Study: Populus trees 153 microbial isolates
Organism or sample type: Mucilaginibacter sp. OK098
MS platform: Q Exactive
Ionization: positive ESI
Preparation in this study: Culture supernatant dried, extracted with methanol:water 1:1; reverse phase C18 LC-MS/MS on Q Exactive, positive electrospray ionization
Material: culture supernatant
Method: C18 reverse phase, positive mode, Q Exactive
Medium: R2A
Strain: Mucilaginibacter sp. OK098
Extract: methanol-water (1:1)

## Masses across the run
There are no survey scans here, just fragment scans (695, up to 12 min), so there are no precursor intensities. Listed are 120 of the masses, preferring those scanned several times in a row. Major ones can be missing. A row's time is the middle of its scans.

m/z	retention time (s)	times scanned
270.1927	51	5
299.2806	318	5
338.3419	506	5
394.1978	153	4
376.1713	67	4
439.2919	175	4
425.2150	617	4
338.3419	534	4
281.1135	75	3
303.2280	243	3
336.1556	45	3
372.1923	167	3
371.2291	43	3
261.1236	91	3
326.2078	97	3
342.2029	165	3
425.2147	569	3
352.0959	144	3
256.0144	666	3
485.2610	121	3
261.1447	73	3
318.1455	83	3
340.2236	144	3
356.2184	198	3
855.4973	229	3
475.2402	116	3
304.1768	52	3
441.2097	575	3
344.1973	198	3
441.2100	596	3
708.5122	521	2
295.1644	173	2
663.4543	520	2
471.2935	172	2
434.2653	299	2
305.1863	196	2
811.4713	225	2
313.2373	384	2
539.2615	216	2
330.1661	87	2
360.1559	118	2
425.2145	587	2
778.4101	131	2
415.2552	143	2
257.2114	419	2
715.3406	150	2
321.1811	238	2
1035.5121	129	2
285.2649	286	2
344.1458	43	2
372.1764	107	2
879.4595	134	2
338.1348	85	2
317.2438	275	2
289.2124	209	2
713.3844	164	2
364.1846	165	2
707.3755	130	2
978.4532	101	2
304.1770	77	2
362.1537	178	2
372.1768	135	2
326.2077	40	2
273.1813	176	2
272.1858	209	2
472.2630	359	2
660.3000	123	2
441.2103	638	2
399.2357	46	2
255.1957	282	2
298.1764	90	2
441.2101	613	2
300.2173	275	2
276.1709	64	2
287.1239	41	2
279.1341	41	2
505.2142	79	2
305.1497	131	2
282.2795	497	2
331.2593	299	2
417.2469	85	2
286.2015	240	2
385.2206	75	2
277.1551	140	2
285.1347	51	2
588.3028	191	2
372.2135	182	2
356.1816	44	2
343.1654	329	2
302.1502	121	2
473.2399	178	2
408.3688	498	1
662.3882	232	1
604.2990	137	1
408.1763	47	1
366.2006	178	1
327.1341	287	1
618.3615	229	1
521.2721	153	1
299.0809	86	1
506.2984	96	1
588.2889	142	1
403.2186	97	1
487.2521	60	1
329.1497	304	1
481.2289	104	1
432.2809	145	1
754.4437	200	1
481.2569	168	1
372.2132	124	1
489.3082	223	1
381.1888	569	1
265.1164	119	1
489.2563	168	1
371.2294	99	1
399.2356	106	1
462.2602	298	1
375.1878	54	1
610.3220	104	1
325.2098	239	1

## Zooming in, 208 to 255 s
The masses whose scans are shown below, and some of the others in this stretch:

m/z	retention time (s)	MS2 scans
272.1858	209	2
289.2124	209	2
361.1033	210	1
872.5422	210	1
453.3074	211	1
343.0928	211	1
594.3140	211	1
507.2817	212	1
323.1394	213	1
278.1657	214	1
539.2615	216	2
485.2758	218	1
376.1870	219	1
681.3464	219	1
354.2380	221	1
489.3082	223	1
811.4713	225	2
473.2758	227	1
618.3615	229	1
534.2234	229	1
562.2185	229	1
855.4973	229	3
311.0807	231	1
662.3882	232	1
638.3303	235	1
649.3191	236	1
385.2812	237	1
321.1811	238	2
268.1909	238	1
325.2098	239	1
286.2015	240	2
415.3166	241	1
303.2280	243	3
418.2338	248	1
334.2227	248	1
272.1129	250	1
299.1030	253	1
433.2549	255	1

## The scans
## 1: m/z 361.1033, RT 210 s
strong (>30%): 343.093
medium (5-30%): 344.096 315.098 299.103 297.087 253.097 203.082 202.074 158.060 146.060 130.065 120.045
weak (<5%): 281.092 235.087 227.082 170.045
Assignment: Likely formula C17H16N2O7 ([M+H]+, ion C17H17N2O7+).
Assigned peaks:
  120.045 C7H6NO+
  130.065 C9H8N+
  146.060 C9H8NO+
  158.060 C10H8NO+
  202.074 C11H10N2O2+•
  203.082 C11H11N2O2+
  253.097 C15H13N2O2+
  297.087 C16H13N2O4+ loss of CH2O2 + H2O
  299.103 C16H15N2O4+ loss of CH2O3
  315.098 C16H15N2O5+ loss of CH2O2
  343.093 C17H15N2O6+ loss of H2O

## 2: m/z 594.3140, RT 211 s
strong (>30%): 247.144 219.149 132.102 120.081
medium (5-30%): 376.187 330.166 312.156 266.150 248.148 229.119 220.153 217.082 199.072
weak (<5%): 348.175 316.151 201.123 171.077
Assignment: Likely formula C28H43N5O9 ([M+H]+, ion C28H44N5O9+).
Assigned peaks:
  120.081 C8H10N+
  132.102 C6H14NO2+
  199.072 C8H11N2O4+
  201.123 C9H17N2O3+
  217.082 C8H13N2O5+
  219.149 C13H19N2O+
  229.119 C10H17N2O4+
  247.144 C14H19N2O2+
  266.150 C13H20N3O3+
  312.156 C14H22N3O5+
  330.166 C14H24N3O6+
  376.187 C19H26N3O5+

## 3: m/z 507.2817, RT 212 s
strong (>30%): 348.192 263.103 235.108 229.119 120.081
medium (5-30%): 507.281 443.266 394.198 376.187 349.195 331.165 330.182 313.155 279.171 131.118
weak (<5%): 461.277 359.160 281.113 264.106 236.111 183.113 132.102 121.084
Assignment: Likely formula C25H38N4O7 ([M+H]+, ion C25H39N4O7+). Likely class: Polypeptides.
Assigned peaks:
  120.081 C8H10N+
  131.118 C6H15N2O+
  132.102 C6H14NO2+
  183.113 C9H15N2O2+
  229.119 C10H17N2O4+
  235.108 C12H15N2O3+
  263.103 C13H15N2O4+
  279.171 C15H23N2O3+
  313.155 C18H21N2O3+
  330.182 C18H24N3O3+
  331.165 C18H23N2O4+
  348.192 C18H26N3O4+
  359.160 C19H23N2O5+
  376.187 C19H26N3O5+
  394.198 C19H28N3O6+
  443.266 C24H35N4O4+ loss of CH2O2 + H2O
  507.281 precursor

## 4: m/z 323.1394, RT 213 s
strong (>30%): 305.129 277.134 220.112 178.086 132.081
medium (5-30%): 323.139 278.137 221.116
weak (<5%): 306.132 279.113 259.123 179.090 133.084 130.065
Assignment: Likely formula C19H18N2O3 ([M+H]+, ion C19H19N2O3+).
Structure candidates for C19H18N2O3 [M+H]+, most likely first:
  O=C(CNC(Cc1ccccc1)C(=O)O)c1c[nH]c2ccccc12 (in silico) (0.19)
  none of these (0.81)
Assigned peaks:
  130.065 C9H8N+
  132.081 C9H10N+
  178.086 C10H12NO2+
  220.112 C16H14N+
  277.134 C18H17N2O+ loss of CH2O2
  305.129 C19H17N2O2+ loss of H2O
  323.139 precursor

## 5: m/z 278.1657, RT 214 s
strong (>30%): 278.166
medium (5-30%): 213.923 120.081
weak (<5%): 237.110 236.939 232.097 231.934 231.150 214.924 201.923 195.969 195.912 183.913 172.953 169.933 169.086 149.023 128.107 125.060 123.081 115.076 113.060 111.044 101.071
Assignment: Small ions: 120.081 C8H10N+. No confident formula. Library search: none.

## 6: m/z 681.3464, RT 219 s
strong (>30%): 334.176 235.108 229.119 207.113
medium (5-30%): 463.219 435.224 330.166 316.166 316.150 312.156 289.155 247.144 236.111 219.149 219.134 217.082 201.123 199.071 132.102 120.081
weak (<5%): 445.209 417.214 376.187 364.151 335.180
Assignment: Likely formula C31H48N6O11 ([M+H]+, ion C31H49N6O11+). Likely class: Polypeptides.
Assigned peaks:
  120.081 C8H10N+
  132.102 C6H14NO2+
  199.071 C8H11N2O4+
  201.123 C9H17N2O3+
  207.113 C11H15N2O2+
  217.082 C8H13N2O5+
  219.134 C9H19N2O4+
  219.149 C13H19N2O+
  229.119 C10H17N2O4+
  235.108 C12H15N2O3+
  247.144 C14H19N2O2+
  289.155 C16H21N2O3+
  312.156 C14H22N3O5+
  316.150 C13H22N3O6+
  316.166 C17H22N3O3+
  330.166 C14H24N3O6+
  334.176 C17H24N3O4+

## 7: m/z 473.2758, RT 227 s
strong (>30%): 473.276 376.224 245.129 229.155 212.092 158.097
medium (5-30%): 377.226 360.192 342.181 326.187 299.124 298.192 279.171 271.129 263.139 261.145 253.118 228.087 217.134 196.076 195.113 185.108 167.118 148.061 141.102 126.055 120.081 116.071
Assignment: Ion formula probably C25H37N4O5+. This scan alone may not settle the call.
Assigned peaks:
  116.071 C5H10NO2+
  120.081 C8H10N+
  126.055 C6H8NO2+
  141.102 C7H13N2O+
  148.061 C5H10NO4+
  158.097 C11H12N+
  167.118 C9H15N2O+
  185.108 C12H13N2+
  195.113 C10H15N2O2+
  196.076 C13H10NO+
  212.092 C10H14NO4+
  217.134 C13H17N2O+
  228.087 C10H14NO5+
  229.155 C11H21N2O3+
  245.129 C14H17N2O2+
  253.118 C12H17N2O4+
  261.145 C11H21N2O5+
  263.139 C14H19N2O3+
  271.129 C12H19N2O5+
  279.171 C15H23N2O3+
  298.192 C18H24N3O+
  326.187 C19H24N3O2+
  342.181 C19H24N3O3+
  360.192 C19H26N3O4+
  376.224 C20H30N3O4+ loss of C5H7NO
  473.276 precursor

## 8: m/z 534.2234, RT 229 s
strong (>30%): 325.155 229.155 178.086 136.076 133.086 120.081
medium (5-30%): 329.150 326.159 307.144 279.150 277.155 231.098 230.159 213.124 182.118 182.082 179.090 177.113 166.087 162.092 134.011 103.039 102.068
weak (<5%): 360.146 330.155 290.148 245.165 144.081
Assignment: Likely formula C29H31N3O7 ([M+H]+, ion C29H32N3O7+). Likely class: Polypeptides.
Assigned peaks:
  103.039 C4H7O3+
  120.081 C8H10N+
  136.076 C8H10NO+
  144.081 C10H10N+
  162.092 C10H12NO+
  166.087 C9H12NO2+
  178.086 C10H12NO2+
  182.082 C9H12NO3+
  182.118 C10H16NO2+
  213.124 C10H17N2O3+
  229.155 C11H21N2O3+
  231.098 C9H15N2O5+
  245.165 C15H21N2O+
  277.155 C15H21N2O3+
  279.150 C18H19N2O+
  307.144 C19H19N2O2+
  325.155 C19H21N2O3+
  329.150 C18H21N2O4+
  360.146 C19H22NO6+

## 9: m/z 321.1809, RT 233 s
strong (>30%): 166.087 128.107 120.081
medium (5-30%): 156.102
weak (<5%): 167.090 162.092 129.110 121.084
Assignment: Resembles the [M+H]+ spectrum of Valylphenylalanine (CC(C)C(N)C(=O)NC(Cc1ccccc1)C(=O)O, m/z 265.1547); the precursor differs by +C3H4O. 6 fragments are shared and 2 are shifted. So [M+H]+ of C17H24N2O4. The scaffold is a hypothesis.
Assigned peaks:
  120.081 C8H10N+
  128.107 C7H14NO+
  166.087 C9H12NO2+

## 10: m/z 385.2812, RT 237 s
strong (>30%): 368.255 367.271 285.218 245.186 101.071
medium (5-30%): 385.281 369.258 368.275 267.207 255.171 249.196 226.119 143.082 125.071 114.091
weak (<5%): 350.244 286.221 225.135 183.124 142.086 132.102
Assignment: Ion formula C19H37N4O4+; adduct and structure open. Likely class: Polypeptides.
Assigned peaks:
  101.071 C4H9N2O+
  114.091 C6H12NO+
  125.071 C6H9N2O+
  142.086 C7H12NO2+
  143.082 C6H11N2O2+
  183.124 C8H15N4O+
  225.135 C10H17N4O2+
  226.119 C10H16N3O3+
  245.186 C12H25N2O3+
  249.196 C15H25N2O+
  255.171 C13H23N2O3+
  267.207 C15H27N2O2+
  285.218 C15H29N2O3+
  367.271 C19H35N4O3+ loss of H2O
  368.255 C19H34N3O4+ loss of NH3
  385.281 precursor

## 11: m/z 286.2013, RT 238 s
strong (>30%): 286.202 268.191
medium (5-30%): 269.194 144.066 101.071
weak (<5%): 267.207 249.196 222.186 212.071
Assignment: Ion formula C15H28NO4+; adduct and structure open.
Assigned peaks:
  144.066 C6H10NO3+
  222.186 C14H24NO+ loss of CH2O2 + H2O
  268.191 C15H26NO3+ loss of H2O
  286.202 precursor

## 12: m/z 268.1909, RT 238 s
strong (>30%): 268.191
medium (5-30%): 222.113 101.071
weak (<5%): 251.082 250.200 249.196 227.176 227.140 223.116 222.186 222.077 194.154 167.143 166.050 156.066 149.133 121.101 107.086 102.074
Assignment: Neutral losses: CH2O2 to 222.186. Small ions: 167.143 C11H19O+, 156.066 C7H10NO3+, 149.133 C11H17+, 121.101 C9H13+, 107.086 C8H11+. No confident formula. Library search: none.

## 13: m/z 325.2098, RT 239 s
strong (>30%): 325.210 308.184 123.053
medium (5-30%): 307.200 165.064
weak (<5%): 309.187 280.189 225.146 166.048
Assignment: Likely formula C15H30N2O4 ([M+Na]+, ion C15H30N2NaO4+). Likely class: Carboxylic acids and derivatives.
Structure candidates for C15H30N2O4 [M+Na]+, most likely first:
  CCCCCCCCC(O)CC(=O)NC(CCN)C(=O)O (in silico) (0.22)
  none of these (0.78)
Assigned peaks:
  123.053 C4H8N2NaO+
  165.064 C6H10N2NaO2+
  166.048 C6H9NNaO3+
  225.146 C11H22NaO3+
  307.200 C15H28N2NaO3+ loss of H2O
  308.184 C15H27NNaO4+ loss of NH3
  325.210 precursor

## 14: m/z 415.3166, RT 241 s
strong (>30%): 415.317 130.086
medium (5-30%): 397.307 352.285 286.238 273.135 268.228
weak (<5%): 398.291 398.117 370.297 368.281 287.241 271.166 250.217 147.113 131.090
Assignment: Likely formula C22H42N2O5 ([M+H]+, ion C22H43N2O5+). Likely class: Carboxylic acids and derivatives.
Assigned peaks:
  130.086 C6H12NO2+
  268.228 C16H30NO2+
  271.166 C13H23N2O4+
  286.238 C16H32NO3+
  352.285 C21H38NO3+ loss of CH5NO2
  368.281 C21H38NO4+ loss of CH5NO
  370.297 C21H40NO4+ loss of CH3NO
  397.307 C22H41N2O4+ loss of H2O
  398.291 C22H40NO5+ loss of NH3
  415.317 precursor

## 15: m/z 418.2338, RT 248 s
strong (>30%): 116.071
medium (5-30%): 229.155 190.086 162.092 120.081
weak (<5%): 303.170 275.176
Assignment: Likely formula C22H31N3O5 ([M+H]+, ion C22H32N3O5+). Likely class: Polypeptides. This scan alone may not settle the call.
Assigned peaks:
  116.071 C5H10NO2+
  120.081 C8H10N+
  162.092 C10H12NO+
  190.086 C11H12NO2+
  229.155 C11H21N2O3+
  275.176 C16H23N2O2+

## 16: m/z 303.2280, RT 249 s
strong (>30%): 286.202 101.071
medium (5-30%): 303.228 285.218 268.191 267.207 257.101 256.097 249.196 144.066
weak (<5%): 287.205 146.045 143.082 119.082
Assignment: Comes out with scan 13, and the two masses fit one molecule, C15H30N2O4, as [M+Na]+ there and [M+H]+ here. So this ion is probably C15H31N2O4+.
Structure candidates for C15H30N2O4 [M+H]+, most likely first:
  CCCCCCCCC(O)CC(=O)NC(CCN)C(=O)O (in silico) (0.17)
  none of these (0.83)
Assigned peaks:
  101.071 C4H9N2O+
  143.082 C6H11N2O2+
  144.066 C6H10NO3+
  249.196 C15H25N2O+ loss of 3 H2O
  267.207 C15H27N2O2+ loss of 2 H2O
  268.191 C15H26NO3+ loss of H2O + NH3
  285.218 C15H29N2O3+ loss of H2O
  286.202 C15H28NO4+ loss of NH3
  303.228 precursor

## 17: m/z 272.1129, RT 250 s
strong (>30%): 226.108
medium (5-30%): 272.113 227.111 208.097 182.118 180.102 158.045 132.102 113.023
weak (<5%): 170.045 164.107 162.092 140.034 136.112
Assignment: Likely formula C12H17NO6 ([M+H]+, ion C12H18NO6+). Likely class: Carboxylic acids and derivatives.
Assigned peaks:
  113.023 C5H5O3+
  132.102 C6H14NO2+
  158.045 C6H8NO4+
  180.102 C10H14NO2+ loss of C2H4O4
  182.118 C10H16NO2+ loss of C2H2O4
  208.097 C11H14NO3+ loss of CH2O2 + H2O
  226.108 C11H16NO4+ loss of CH2O2
  272.113 precursor

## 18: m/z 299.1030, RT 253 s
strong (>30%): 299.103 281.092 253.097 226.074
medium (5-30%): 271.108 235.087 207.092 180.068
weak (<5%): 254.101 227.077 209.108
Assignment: Likely formula C16H14N2O4 ([M+H]+, ion C16H15N2O4+). Likely class: Harmala alkaloids.
Structure candidates for C16H14N2O4 [M+H]+, most likely first:
  CC(Cc1nc(C(=O)O)cc2c1[nH]c1ccccc12)C(=O)O (in silico) (0.15)
  O=C(O)CCCc1nc(C(=O)O)cc2c1[nH]c1ccccc12 (in silico) (0.03)
  none of these (0.82)
Assigned peaks:
  180.068 C12H8N2+•
  207.092 C14H11N2+ loss of C2H4O4
  226.074 C13H10N2O2+•
  235.087 C15H11N2O+ loss of CH2O2 + H2O
  253.097 C15H13N2O2+ loss of CH2O2
  271.108 C15H15N2O3+ loss of CO
  281.092 C16H13N2O3+ loss of H2O
  299.103 precursor

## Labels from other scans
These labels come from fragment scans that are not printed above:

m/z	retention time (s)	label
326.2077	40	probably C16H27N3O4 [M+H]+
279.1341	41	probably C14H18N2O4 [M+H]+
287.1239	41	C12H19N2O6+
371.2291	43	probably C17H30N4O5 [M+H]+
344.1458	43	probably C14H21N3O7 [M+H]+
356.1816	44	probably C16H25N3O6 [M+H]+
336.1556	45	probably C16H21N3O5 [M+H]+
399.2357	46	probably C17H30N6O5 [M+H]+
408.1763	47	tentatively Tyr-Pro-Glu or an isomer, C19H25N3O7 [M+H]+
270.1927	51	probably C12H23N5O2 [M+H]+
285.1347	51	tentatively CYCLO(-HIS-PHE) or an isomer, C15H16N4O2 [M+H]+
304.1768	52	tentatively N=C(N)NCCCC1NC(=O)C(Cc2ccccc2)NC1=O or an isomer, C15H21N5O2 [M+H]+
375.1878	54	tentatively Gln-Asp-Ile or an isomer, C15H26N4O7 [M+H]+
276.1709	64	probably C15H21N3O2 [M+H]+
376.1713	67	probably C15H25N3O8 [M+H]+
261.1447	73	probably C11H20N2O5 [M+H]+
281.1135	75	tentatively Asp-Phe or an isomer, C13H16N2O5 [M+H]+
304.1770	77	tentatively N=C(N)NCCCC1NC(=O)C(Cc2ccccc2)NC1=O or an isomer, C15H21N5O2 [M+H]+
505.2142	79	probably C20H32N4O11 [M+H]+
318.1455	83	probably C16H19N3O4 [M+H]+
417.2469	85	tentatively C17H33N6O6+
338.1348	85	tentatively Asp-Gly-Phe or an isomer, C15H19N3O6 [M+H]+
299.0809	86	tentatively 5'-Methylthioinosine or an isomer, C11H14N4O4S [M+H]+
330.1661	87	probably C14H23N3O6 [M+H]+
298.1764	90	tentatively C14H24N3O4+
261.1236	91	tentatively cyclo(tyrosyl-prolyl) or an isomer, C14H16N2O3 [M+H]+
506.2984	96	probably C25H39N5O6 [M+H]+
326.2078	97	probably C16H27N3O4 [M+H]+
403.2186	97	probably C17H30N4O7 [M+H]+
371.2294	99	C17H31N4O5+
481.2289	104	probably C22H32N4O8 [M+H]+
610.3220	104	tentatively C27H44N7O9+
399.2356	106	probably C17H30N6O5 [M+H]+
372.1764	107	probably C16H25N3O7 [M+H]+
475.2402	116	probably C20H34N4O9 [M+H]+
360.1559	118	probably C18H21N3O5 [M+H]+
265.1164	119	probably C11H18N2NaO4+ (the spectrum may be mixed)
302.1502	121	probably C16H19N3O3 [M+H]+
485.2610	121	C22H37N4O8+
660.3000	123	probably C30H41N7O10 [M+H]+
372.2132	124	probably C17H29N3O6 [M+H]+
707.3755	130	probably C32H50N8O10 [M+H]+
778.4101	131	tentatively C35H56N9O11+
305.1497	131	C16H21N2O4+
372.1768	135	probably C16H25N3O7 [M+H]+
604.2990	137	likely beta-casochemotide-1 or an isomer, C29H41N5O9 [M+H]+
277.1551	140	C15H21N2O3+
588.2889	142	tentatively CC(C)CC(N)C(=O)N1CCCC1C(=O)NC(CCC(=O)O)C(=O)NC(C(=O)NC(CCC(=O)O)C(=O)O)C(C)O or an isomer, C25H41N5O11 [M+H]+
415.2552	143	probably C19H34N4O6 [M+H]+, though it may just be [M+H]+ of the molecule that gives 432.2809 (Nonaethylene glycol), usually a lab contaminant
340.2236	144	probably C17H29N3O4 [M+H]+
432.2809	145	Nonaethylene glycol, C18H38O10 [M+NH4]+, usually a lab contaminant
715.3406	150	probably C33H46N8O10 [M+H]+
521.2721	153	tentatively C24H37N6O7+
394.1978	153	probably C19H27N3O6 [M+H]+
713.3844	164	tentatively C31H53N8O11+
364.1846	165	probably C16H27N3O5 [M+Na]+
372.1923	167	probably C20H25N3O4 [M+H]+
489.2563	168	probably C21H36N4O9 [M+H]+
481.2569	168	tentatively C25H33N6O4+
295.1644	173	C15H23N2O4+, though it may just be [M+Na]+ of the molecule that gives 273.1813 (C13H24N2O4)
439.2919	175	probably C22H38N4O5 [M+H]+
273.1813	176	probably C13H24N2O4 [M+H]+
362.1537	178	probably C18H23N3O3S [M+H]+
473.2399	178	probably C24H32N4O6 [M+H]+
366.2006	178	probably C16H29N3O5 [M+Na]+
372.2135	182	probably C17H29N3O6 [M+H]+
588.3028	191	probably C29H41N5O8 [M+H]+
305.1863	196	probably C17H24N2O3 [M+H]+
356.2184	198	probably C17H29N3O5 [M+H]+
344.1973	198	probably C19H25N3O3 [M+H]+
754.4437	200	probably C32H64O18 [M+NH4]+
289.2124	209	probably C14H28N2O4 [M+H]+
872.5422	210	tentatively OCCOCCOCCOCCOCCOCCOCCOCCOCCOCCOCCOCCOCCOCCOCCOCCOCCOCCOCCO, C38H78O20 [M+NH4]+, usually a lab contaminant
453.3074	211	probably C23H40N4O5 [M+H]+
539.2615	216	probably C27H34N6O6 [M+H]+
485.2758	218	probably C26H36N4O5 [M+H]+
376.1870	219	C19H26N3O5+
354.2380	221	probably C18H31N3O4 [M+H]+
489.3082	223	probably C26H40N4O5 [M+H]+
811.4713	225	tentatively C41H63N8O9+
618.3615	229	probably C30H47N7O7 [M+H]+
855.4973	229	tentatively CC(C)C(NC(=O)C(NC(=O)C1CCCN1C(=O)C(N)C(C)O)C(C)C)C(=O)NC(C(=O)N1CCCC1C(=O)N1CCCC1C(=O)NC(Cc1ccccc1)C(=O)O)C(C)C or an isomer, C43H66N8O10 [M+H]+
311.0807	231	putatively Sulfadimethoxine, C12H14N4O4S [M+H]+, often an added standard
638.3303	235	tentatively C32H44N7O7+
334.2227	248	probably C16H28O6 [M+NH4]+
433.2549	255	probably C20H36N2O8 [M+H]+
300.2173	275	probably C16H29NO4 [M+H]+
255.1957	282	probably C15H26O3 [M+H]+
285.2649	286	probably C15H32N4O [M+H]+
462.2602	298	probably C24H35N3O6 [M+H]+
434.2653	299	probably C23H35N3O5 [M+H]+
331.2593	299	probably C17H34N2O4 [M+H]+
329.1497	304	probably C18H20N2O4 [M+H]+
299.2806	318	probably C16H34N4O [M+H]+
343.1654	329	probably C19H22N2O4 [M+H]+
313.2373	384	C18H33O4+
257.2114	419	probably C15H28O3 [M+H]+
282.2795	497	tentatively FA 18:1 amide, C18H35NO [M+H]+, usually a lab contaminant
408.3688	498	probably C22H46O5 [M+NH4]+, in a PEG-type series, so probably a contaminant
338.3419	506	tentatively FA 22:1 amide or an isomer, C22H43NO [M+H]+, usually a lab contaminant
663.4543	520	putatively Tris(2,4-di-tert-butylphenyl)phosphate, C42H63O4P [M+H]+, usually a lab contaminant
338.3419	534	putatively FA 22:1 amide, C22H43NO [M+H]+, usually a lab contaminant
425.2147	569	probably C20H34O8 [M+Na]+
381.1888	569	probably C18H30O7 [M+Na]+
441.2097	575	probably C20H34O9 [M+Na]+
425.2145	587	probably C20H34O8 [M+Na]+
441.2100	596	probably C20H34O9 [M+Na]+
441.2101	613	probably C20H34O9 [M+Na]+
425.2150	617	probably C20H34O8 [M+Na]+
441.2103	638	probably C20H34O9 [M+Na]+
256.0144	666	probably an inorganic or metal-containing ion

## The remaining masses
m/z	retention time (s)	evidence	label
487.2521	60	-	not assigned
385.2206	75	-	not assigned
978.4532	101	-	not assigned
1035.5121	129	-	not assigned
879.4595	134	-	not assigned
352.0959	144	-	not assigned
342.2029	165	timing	probably [M+H]+ of the molecule that gives 364.1846 (C16H27N3O5)
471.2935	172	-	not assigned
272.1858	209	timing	probably [M+H-NH3]+ of the molecule that gives 289.2124 (C14H28N2O4)
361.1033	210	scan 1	probably C17H16N2O7 [M+H]+
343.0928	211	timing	probably [M+H-H2O]+ of the molecule that gives 361.1033 (C17H16N2O7)
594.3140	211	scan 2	probably C28H43N5O9 [M+H]+
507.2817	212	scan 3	probably C25H38N4O7 [M+H]+
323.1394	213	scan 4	probably C19H18N2O3 [M+H]+
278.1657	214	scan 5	not assigned
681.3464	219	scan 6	probably C31H48N6O11 [M+H]+
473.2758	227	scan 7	tentatively C25H37N4O5+
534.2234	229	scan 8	probably C29H31N3O7 [M+H]+
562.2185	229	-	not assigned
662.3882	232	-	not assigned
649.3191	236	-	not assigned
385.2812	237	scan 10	C19H37N4O4+
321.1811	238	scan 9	probably C17H24N2O4 [M+H]+
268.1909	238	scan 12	not assigned
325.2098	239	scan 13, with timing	probably [M+Na]+ of the molecule that gives 303.2280 (C15H30N2O4)
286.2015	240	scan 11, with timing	probably [M+H-NH3]+ of the molecule that gives 303.2280 (C15H30N2O4)
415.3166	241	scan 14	probably C22H42N2O5 [M+H]+
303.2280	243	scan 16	probably C15H30N2O4 [M+H]+
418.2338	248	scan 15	probably C22H31N3O5 [M+H]+
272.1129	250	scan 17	probably C12H17NO6 [M+H]+
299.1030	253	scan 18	probably C16H14N2O4 [M+H]+
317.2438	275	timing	probably [M+NH4]+ of the molecule that gives 300.2173 (C16H29NO4)
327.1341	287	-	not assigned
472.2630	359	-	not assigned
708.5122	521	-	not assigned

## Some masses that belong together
- At 165 s, 2 masses probably come from one molecule, C16H27N3O5: 364.1846 [M+Na]+ and 342.2029 [M+H]+.
- At 209 s, 2 masses probably come from one molecule, C14H28N2O4: 289.2124 [M+H]+ and 272.1858 [M+H-NH3]+.
- At 210 s, 2 masses probably come from one molecule, C17H16N2O7: 361.1033 [M+H]+ and 343.0928 [M+H-H2O]+.
- At 243 s, 3 masses probably come from one molecule, C15H30N2O4: 303.2280 [M+H]+, 325.2098 [M+Na]+ and 286.2015 [M+H-NH3]+.
- At 275 s, 2 masses probably come from one molecule, C16H29NO4: 300.2173 [M+H]+ and 317.2438 [M+NH4]+.